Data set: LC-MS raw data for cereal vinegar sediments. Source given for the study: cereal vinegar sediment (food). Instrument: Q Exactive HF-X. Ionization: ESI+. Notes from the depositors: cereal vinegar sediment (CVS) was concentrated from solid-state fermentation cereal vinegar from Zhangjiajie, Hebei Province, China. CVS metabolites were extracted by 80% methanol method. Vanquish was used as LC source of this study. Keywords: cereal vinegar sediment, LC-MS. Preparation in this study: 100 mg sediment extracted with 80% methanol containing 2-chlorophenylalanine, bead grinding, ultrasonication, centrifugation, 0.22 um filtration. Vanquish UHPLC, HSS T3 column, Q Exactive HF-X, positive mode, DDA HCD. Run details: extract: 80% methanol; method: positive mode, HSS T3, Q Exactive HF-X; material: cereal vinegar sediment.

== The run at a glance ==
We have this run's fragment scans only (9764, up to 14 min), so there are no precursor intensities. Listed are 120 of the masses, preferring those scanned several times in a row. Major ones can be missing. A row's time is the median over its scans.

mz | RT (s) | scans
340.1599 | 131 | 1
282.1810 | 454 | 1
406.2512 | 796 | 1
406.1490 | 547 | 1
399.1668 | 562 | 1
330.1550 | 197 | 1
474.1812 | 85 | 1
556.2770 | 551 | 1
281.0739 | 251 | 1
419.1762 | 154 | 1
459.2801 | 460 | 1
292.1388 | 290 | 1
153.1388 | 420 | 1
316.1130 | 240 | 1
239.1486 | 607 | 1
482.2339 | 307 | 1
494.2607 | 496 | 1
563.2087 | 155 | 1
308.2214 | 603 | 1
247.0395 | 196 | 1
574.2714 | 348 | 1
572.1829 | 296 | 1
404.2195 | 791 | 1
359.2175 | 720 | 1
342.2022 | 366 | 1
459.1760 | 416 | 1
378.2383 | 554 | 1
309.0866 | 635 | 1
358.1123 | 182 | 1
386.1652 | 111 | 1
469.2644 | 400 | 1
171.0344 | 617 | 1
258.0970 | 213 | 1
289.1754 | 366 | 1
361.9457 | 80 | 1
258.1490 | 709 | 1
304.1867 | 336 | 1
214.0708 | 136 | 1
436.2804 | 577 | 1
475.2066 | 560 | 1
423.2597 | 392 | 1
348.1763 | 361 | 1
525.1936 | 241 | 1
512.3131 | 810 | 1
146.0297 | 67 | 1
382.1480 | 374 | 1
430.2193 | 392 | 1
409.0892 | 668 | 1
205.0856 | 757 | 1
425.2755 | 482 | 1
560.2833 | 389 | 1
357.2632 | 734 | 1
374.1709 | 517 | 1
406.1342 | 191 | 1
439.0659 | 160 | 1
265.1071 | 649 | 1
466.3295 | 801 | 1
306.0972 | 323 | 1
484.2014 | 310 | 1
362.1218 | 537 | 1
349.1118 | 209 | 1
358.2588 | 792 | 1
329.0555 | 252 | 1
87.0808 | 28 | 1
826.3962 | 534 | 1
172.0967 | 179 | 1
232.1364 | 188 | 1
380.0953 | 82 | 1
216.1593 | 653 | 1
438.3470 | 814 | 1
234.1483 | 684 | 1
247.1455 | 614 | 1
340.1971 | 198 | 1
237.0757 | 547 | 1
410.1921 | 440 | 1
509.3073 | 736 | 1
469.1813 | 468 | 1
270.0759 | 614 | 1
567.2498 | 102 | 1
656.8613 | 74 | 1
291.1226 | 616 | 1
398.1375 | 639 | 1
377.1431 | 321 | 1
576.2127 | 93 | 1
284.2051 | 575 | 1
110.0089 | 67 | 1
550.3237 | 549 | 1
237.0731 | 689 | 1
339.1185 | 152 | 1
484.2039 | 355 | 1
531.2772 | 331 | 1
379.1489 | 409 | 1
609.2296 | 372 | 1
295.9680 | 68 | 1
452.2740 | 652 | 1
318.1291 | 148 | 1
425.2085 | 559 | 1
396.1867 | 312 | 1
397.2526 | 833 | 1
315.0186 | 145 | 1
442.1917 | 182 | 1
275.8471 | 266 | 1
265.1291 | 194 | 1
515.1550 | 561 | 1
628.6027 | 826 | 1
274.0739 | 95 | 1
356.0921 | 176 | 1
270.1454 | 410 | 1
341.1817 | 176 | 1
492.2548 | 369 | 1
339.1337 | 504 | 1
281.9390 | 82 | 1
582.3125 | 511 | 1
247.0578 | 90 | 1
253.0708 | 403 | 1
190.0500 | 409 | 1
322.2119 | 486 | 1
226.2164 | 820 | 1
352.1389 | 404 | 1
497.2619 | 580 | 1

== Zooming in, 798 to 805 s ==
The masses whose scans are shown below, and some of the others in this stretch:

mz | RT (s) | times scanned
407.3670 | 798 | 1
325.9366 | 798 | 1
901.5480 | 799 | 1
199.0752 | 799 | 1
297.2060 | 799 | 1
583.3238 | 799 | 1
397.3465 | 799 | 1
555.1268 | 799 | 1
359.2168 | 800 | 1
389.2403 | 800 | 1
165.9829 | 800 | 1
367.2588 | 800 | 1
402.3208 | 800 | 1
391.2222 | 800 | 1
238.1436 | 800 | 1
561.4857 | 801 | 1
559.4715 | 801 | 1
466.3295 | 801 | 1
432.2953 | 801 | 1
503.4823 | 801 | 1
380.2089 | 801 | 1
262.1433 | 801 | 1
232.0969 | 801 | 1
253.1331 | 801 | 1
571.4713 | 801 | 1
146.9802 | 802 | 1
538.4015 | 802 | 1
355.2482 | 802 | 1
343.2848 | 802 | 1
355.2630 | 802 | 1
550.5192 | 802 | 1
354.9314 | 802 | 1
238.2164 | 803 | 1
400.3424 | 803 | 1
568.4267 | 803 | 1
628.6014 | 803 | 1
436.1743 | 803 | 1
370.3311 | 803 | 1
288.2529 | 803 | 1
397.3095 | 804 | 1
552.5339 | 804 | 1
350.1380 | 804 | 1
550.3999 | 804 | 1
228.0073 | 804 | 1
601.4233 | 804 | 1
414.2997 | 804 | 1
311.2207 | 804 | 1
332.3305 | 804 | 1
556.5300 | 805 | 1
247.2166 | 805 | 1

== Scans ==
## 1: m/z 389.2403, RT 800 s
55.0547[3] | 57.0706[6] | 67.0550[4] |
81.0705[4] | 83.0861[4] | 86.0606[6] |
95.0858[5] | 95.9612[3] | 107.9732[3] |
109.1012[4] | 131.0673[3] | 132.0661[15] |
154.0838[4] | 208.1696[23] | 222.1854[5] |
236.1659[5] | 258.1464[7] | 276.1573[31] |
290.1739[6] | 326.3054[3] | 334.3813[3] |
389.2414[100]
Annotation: Fragments with one fitting formula: 132.0661 C5H10NO3+, 109.1012 C8H13+, 95.0858 C7H11+, 86.0606 C4H8NO+, 83.0861 C6H11+, 81.0705 C6H9+, 67.0550 C5H7+, 57.0706 C4H9+, 55.0547 C4H7+.

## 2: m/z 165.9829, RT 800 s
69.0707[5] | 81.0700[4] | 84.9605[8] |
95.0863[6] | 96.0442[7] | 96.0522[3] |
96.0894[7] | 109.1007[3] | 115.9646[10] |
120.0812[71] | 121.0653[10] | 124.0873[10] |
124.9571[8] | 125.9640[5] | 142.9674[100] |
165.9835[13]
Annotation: Probably not a sample metabolite as such: iron adduct ion, FeC5H6N2O+.

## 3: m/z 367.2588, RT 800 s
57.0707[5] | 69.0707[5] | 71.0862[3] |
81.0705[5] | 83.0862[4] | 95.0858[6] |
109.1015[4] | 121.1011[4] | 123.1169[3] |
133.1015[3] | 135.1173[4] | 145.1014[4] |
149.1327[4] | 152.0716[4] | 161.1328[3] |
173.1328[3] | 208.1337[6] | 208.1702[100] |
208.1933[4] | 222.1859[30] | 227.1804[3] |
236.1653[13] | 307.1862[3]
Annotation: Ranked ion formulas (unconfirmed): C20H35N2O4+, score 0.78. If right, neutral C20H34N2O4, [M+H]+. If C20H35N2O4+: fragment formulas: 236.1653 C14H22NO2+, 222.1859 C14H24NO+, 208.1702 C13H22NO+, 208.1337 C12H18NO2+, 145.1014 C11H13+, 109.1015 C8H13+, 95.0858 C7H11+, 83.0862 C6H11+, 81.0705 C6H9+, 69.0707 C5H9+, 57.0707 C4H9+.

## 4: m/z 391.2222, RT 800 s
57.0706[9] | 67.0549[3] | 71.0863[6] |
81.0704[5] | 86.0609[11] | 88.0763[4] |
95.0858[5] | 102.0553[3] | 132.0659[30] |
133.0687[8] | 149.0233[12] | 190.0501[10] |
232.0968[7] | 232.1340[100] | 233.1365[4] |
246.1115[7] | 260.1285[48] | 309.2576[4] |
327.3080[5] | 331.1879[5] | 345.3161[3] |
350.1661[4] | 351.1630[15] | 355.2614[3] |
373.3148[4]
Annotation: Fragments with one fitting formula: 132.0659 C5H10NO3+, 86.0609 C4H8NO+, 81.0704 C6H9+, 71.0863 C5H11+, 57.0706 C4H9+. Ranked ion formulas (unconfirmed): C21H31N2O5+, score 0.44.

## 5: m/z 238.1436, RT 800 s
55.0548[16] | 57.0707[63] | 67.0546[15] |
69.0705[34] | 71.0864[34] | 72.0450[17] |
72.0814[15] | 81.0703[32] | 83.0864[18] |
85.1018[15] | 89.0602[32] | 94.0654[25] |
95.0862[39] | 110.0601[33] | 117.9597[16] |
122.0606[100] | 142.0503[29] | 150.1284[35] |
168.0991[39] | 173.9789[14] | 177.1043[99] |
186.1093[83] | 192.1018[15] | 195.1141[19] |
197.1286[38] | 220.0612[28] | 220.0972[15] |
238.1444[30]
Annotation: Mass differences fit C2H6O to 192.1018. Fragments with one fitting formula: 150.1284 C10H16N+, 142.0503 C6H8NO3+, 122.0606 C7H8NO+, 110.0601 C6H8NO+, 95.0862 C7H11+, 94.0654 C6H8N+, 89.0602 C4H9O2+, 85.1018 C6H13+, 83.0864 C6H11+, 81.0703 C6H9+, 72.0814 C4H10N+, 72.0450 C3H6NO+, 71.0864 C5H11+, 69.0705 C5H9+, 67.0546 C5H7+, 57.0707 C4H9+, 55.0548 C4H7+. Often a marker: 89.0602 (polyethylene glycol unit); isomers are possible.

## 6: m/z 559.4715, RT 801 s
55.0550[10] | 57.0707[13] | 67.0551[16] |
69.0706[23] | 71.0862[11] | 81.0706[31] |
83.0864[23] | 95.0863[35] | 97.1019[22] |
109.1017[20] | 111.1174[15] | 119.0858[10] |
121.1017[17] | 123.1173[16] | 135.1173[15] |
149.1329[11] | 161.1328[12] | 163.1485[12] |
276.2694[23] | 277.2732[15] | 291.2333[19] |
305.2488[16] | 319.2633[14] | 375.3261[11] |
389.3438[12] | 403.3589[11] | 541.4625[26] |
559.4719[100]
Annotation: The ion is C36H63O4+.
Annotated peaks:
- 55.0550 C4H7+
- 57.0707 C4H9+
- 67.0551 C5H7+
- 69.0706 C5H9+
- 71.0862 C5H11+
- 81.0706 C6H9+
- 83.0864 C6H11+
- 95.0863 C7H11+
- 97.1019 C7H13+
- 109.1017 C8H13+
- 111.1174 C8H15+
- 119.0858 C9H11+
- 121.1017 C9H13+
- 123.1173 C9H15+
- 135.1173 C10H15+
- 149.1329 C11H17+
- 161.1328 C12H17+
- 163.1485 C12H19+
- 291.2333 C19H31O2+
- 305.2488 C20H33O2+
- 375.3261 C25H43O2+
- 389.3438 C26H45O2+
- 403.3589 C27H47O2+
- 541.4625 C36H61O3+ loss of H2O
- 559.4719 C36H63O4+ precursor

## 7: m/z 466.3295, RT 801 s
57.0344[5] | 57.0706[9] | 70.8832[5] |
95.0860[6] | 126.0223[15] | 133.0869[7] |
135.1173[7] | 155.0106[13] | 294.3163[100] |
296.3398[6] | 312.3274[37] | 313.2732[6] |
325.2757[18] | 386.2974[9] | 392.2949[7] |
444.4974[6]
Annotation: C23H49NO6P+; most likely C23H48NO6P as [M+H]+. No structure assigned.
Annotated peaks:
- 57.0344 C3H5O+
- 57.0706 C4H9+
- 95.0860 C7H11+
- 135.1173 C10H15+
- 155.0106 C3H8O5P+
- 294.3163 C20H40N+
- 312.3274 C20H42NO+
- 325.2757 C20H37O3+
- 392.2949 C20H43NO4P+ loss of C3H6O2

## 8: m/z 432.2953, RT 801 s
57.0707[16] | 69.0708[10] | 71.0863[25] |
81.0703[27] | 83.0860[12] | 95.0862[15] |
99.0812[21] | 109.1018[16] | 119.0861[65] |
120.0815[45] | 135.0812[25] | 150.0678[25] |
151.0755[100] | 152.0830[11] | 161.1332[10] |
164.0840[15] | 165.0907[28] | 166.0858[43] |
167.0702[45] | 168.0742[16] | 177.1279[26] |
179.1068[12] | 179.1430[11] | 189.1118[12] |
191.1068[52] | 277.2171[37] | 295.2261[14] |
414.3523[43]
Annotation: Ion formula probably C22H42NO7+. Another ion of the same compound would help confirm this.
Annotated peaks:
- 57.0707 C4H9+
- 69.0708 C5H9+
- 71.0863 C5H11+
- 81.0703 C6H9+
- 83.0860 C6H11+
- 95.0862 C7H11+
- 99.0812 C6H11O+
- 109.1018 C8H13+
- 119.0861 C9H11+
- 135.0812 C9H11O+
- 150.0678 C9H10O2+•
- 151.0755 C9H11O2+
- 152.0830 C9H12O2+•
- 161.1332 C12H17+
- 164.0840 C10H12O2+•
- 167.0702 C9H11O3+
- 177.1279 C12H17O+
- 179.1068 C11H15O2+
- 179.1430 C12H19O+
- 191.1068 C12H15O2+

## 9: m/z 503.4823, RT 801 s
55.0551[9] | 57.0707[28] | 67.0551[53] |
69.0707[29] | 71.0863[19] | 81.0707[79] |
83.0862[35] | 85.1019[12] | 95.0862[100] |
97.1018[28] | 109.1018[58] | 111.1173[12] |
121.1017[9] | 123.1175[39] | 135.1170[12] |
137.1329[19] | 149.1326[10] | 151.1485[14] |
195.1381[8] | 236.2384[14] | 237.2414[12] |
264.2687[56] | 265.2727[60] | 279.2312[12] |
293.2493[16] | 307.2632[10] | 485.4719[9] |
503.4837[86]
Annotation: Ion formula probably C34H63O2+.
Annotated peaks:
- 55.0551 C4H7+
- 57.0707 C4H9+
- 67.0551 C5H7+
- 69.0707 C5H9+
- 71.0863 C5H11+
- 81.0707 C6H9+
- 83.0862 C6H11+
- 85.1019 C6H13+
- 95.0862 C7H11+
- 97.1018 C7H13+
- 109.1018 C8H13+
- 111.1173 C8H15+
- 121.1017 C9H13+
- 123.1175 C9H15+
- 135.1170 C10H15+
- 137.1329 C10H17+
- 149.1326 C11H17+
- 151.1485 C11H19+
- 195.1381 C12H19O2+
- 293.2493 C19H33O2+
- 503.4837 C34H63O2+ precursor

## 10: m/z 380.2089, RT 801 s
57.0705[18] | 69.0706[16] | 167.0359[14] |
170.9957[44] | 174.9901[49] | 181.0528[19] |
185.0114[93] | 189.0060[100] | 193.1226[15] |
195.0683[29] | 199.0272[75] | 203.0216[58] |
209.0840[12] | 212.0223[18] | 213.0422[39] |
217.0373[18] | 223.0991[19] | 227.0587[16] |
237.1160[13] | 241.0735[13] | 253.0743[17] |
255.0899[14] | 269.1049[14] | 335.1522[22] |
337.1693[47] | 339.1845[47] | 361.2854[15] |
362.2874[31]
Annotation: Reads as metal adduct ion.

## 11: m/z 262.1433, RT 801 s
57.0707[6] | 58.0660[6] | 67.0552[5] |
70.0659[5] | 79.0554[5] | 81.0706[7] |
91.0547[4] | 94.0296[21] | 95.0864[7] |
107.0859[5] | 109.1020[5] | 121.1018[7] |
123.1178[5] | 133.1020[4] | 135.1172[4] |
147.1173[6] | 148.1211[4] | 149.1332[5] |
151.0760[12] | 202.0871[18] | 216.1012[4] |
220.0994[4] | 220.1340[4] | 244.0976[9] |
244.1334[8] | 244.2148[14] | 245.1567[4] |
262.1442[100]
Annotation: The ion is C15H20NO3+.
Annotated peaks:
- 57.0707 C4H9+
- 58.0660 C3H8N+
- 67.0552 C5H7+
- 70.0659 C4H8N+
- 79.0554 C6H7+
- 81.0706 C6H9+
- 91.0547 C7H7+
- 94.0296 C5H4NO+
- 95.0864 C7H11+
- 107.0859 C8H11+
- 109.1020 C8H13+
- 121.1018 C9H13+
- 123.1178 C9H15+
- 133.1020 C10H13+
- 135.1172 C10H15+
- 147.1173 C11H15+
- 149.1332 C11H17+
- 151.0760 C9H11O2+
- 202.0871 C12H12NO2+ loss of C3H8O
- 220.1340 C13H18NO2+ loss of C2H2O
- 244.1334 C15H18NO2+ loss of H2O
- 262.1442 C15H20NO3+ precursor

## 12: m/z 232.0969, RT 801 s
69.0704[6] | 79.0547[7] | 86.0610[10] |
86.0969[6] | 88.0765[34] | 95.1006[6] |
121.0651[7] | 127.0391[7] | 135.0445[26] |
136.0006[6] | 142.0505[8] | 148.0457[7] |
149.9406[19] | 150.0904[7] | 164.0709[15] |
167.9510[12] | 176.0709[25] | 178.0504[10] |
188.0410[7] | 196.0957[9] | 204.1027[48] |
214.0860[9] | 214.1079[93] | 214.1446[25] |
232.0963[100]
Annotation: Mass differences fit CO to 204.1027. Fragments with one fitting formula: 142.0505 C6H8NO3+, 121.0651 C8H9O+, 88.0765 C4H10NO+, 86.0969 C5H12N+, 86.0610 C4H8NO+, 79.0547 C6H7+, 69.0704 C5H9+.

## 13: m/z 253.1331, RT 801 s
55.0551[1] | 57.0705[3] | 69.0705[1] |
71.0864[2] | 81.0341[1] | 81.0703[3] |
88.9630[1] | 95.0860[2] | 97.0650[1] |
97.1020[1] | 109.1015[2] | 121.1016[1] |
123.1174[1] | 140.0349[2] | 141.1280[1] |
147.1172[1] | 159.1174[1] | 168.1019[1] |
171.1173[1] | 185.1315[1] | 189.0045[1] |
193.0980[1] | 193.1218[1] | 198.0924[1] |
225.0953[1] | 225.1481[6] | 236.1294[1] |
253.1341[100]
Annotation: Fragments with one fitting formula: 171.1173 C13H15+, 159.1174 C12H15+, 147.1172 C11H15+, 141.1280 C9H17O+, 123.1174 C9H15+, 121.1016 C9H13+, 109.1015 C8H13+, 97.1020 C7H13+, 97.0650 C6H9O+, 95.0860 C7H11+, 81.0703 C6H9+, 81.0341 C5H5O+, 71.0864 C5H11+, 69.0705 C5H9+, 57.0705 C4H9+.

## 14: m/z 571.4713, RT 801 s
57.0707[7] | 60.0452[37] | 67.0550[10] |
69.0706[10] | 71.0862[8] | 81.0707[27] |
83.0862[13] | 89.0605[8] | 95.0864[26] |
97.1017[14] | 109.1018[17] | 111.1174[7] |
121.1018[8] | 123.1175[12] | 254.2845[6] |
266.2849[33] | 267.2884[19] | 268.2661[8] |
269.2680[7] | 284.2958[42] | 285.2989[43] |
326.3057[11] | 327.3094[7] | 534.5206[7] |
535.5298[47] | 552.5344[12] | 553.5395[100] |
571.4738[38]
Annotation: Fragments with one fitting formula: 123.1175 C9H15+, 121.1018 C9H13+, 111.1174 C8H15+, 109.1018 C8H13+, 97.1017 C7H13+, 95.0864 C7H11+, 89.0605 C4H9O2+, 83.0862 C6H11+, 81.0707 C6H9+, 71.0862 C5H11+, 69.0706 C5H9+, 67.0550 C5H7+, 60.0452 C2H6NO+, 57.0707 C4H9+.

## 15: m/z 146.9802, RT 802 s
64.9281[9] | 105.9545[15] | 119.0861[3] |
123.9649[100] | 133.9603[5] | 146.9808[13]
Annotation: Probably not a sample metabolite as such: magnesium adduct ion, MgC2H4N2O2Cl+.

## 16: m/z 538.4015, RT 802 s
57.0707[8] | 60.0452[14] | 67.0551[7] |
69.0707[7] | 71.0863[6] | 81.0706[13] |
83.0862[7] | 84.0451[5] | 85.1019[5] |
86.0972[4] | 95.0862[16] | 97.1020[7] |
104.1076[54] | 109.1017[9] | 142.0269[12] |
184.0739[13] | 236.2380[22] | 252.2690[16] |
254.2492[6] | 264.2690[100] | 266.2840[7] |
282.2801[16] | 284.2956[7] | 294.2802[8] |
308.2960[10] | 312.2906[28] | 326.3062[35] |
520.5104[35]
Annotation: Ranked ion formulas (unconfirmed): C31H57NO4P+, score 0.82. If right, neutral C31H56NO4P, [M+H]+. If C31H57NO4P+: assigned ions: 308.2960 C20H38NO+, 294.2802 C19H36NO+, 284.2956 C18H38NO+, 282.2801 C18H36NO+, 264.2690 C18H34N+, 254.2492 C16H32NO+, 252.2690 C17H34N+, 236.2380 C16H30N+, 184.0739 C5H15NO4P+, 142.0269 C2H9NO4P+, 109.1017 C8H13+, 104.1076 C5H14NO+, 97.1020 C7H13+, 95.0862 C7H11+, 86.0972 C5H12N+, 85.1019 C6H13+, 84.0451 C4H6NO+, 83.0862 C6H11+, 81.0706 C6H9+, 71.0863 C5H11+, 69.0707 C5H9+, 67.0551 C5H7+, 60.0452 C2H6NO+, 57.0707 C4H9+.

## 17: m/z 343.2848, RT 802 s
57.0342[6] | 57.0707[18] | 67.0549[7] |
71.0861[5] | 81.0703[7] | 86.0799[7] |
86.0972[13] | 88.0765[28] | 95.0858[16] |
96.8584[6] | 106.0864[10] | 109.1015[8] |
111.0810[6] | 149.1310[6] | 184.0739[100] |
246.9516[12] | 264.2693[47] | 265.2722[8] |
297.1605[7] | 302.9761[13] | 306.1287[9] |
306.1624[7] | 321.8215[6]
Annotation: Fragments with one fitting formula: 111.0810 C7H11O+, 109.1015 C8H13+, 106.0864 C4H12NO2+, 95.0858 C7H11+, 88.0765 C4H10NO+, 86.0972 C5H12N+, 81.0703 C6H9+, 71.0861 C5H11+, 67.0549 C5H7+, 57.0707 C4H9+, 57.0342 C3H5O+.

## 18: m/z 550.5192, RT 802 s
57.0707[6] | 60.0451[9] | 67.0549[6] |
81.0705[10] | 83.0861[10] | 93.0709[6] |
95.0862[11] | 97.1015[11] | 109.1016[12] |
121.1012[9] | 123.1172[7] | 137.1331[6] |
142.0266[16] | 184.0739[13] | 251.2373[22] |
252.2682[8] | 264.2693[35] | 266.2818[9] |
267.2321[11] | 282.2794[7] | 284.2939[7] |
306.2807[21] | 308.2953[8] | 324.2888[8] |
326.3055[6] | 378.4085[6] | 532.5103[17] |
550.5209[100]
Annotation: ceramide; Cer 18:1;O2/17:1; C35H67NO3; [M+H]+.
Annotated peaks:
- 57.0707 C4H9+
- 60.0451 C2H6NO+
- 67.0549 C5H7+
- 81.0705 C6H9+
- 83.0861 C6H11+
- 93.0709 C7H9+
- 95.0862 C7H11+
- 97.1015 C7H13+
- 109.1016 C8H13+
- 121.1012 C9H13+
- 123.1172 C9H15+
- 137.1331 C10H17+
- 251.2373 C17H31O+
- 264.2693 C18H34N+
- 267.2321 C17H31O2+
- 306.2807 C20H36NO+
- 308.2953 C20H38NO+
- 532.5103 C35H66NO2+ loss of H2O
- 550.5209 C35H68NO3+ precursor

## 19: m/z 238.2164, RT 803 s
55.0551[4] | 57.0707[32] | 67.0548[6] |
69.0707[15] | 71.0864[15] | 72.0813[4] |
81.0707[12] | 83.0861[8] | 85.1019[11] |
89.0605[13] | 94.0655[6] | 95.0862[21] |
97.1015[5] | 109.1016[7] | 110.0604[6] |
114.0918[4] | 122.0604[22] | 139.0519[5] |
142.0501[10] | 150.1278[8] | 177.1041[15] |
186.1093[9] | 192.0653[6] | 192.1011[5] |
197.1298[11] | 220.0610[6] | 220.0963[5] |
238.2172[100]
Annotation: Ion formula probably C15H28NO+.
Annotated peaks:
- 55.0551 C4H7+
- 57.0707 C4H9+
- 67.0548 C5H7+
- 69.0707 C5H9+
- 71.0864 C5H11+
- 72.0813 C4H10N+
- 81.0707 C6H9+
- 83.0861 C6H11+
- 85.1019 C6H13+
- 94.0655 C6H8N+
- 95.0862 C7H11+
- 97.1015 C7H13+
- 109.1016 C8H13+
- 110.0604 C6H8NO+
- 114.0918 C6H12NO+
- 150.1278 C10H16N+ loss of C5H12O
- 238.2172 C15H28NO+ precursor

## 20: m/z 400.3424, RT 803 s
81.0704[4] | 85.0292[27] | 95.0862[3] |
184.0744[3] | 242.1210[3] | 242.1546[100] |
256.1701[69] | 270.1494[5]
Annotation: The ion is C23H46NO4+. Much of the strong signal is not assigned to this ion.

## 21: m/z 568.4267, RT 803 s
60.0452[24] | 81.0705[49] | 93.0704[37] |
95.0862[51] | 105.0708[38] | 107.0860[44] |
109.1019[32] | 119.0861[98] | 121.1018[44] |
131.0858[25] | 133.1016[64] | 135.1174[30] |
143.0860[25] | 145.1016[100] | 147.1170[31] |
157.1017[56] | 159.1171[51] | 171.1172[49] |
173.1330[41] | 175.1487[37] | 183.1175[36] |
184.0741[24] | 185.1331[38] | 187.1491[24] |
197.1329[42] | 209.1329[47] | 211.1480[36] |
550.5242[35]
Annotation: Fragments with one fitting formula: 173.1330 C13H17+, 171.1172 C13H15+, 159.1171 C12H15+, 157.1017 C12H13+, 147.1170 C11H15+, 145.1016 C11H13+, 143.0860 C11H11+, 135.1174 C10H15+, 133.1016 C10H13+, 131.0858 C10H11+, 121.1018 C9H13+, 119.0861 C9H11+, 109.1019 C8H13+, 107.0860 C8H11+, 105.0708 C8H9+, 95.0862 C7H11+, 93.0704 C7H9+, 81.0705 C6H9+, 60.0452 C2H6NO+.

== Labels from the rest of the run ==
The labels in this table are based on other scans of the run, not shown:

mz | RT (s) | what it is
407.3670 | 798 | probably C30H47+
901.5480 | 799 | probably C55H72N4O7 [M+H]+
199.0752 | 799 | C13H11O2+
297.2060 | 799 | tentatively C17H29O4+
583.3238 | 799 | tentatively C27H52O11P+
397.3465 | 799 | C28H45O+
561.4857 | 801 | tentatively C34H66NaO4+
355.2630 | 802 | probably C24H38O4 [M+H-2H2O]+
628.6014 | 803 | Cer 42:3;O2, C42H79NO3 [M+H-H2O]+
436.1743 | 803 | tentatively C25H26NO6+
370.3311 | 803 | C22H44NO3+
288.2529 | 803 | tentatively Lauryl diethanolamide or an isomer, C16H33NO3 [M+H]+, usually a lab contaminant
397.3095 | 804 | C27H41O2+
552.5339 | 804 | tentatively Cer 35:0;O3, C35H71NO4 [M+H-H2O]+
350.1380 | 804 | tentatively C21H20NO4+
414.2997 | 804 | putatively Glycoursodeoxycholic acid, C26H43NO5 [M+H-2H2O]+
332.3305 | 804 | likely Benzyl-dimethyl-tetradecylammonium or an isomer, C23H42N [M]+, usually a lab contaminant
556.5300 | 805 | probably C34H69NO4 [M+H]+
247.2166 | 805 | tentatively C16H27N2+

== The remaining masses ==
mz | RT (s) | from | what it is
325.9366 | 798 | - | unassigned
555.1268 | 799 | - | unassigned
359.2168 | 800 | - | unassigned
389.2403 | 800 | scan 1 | unassigned
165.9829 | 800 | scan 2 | probably an iron adduct ion
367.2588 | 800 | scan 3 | unassigned
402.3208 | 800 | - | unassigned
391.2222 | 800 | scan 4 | unassigned
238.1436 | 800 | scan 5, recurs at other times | unassigned (perhaps background, or a peak's tail)
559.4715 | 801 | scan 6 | C36H63O4+
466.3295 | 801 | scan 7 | probably C23H48NO6P [M+H]+
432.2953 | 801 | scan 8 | tentatively C22H42NO7+
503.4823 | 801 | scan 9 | tentatively C34H63O2+
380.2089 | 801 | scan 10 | probably a metal adduct ion
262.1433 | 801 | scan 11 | C15H20NO3+
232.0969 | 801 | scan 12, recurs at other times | unassigned (perhaps background, or a peak's tail)
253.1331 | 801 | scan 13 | unassigned
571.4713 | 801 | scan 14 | unassigned
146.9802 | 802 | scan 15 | probably a magnesium adduct ion
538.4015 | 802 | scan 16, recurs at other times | unassigned (perhaps background, or a peak's tail)
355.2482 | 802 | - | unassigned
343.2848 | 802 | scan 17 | unassigned
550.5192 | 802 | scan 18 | Cer 18:1;O2/17:1, C35H67NO3 [M+H]+
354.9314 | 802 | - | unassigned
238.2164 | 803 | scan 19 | tentatively C15H28NO+
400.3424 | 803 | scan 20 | probably C23H46NO4+ (the spectrum may be mixed)
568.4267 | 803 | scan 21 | unassigned
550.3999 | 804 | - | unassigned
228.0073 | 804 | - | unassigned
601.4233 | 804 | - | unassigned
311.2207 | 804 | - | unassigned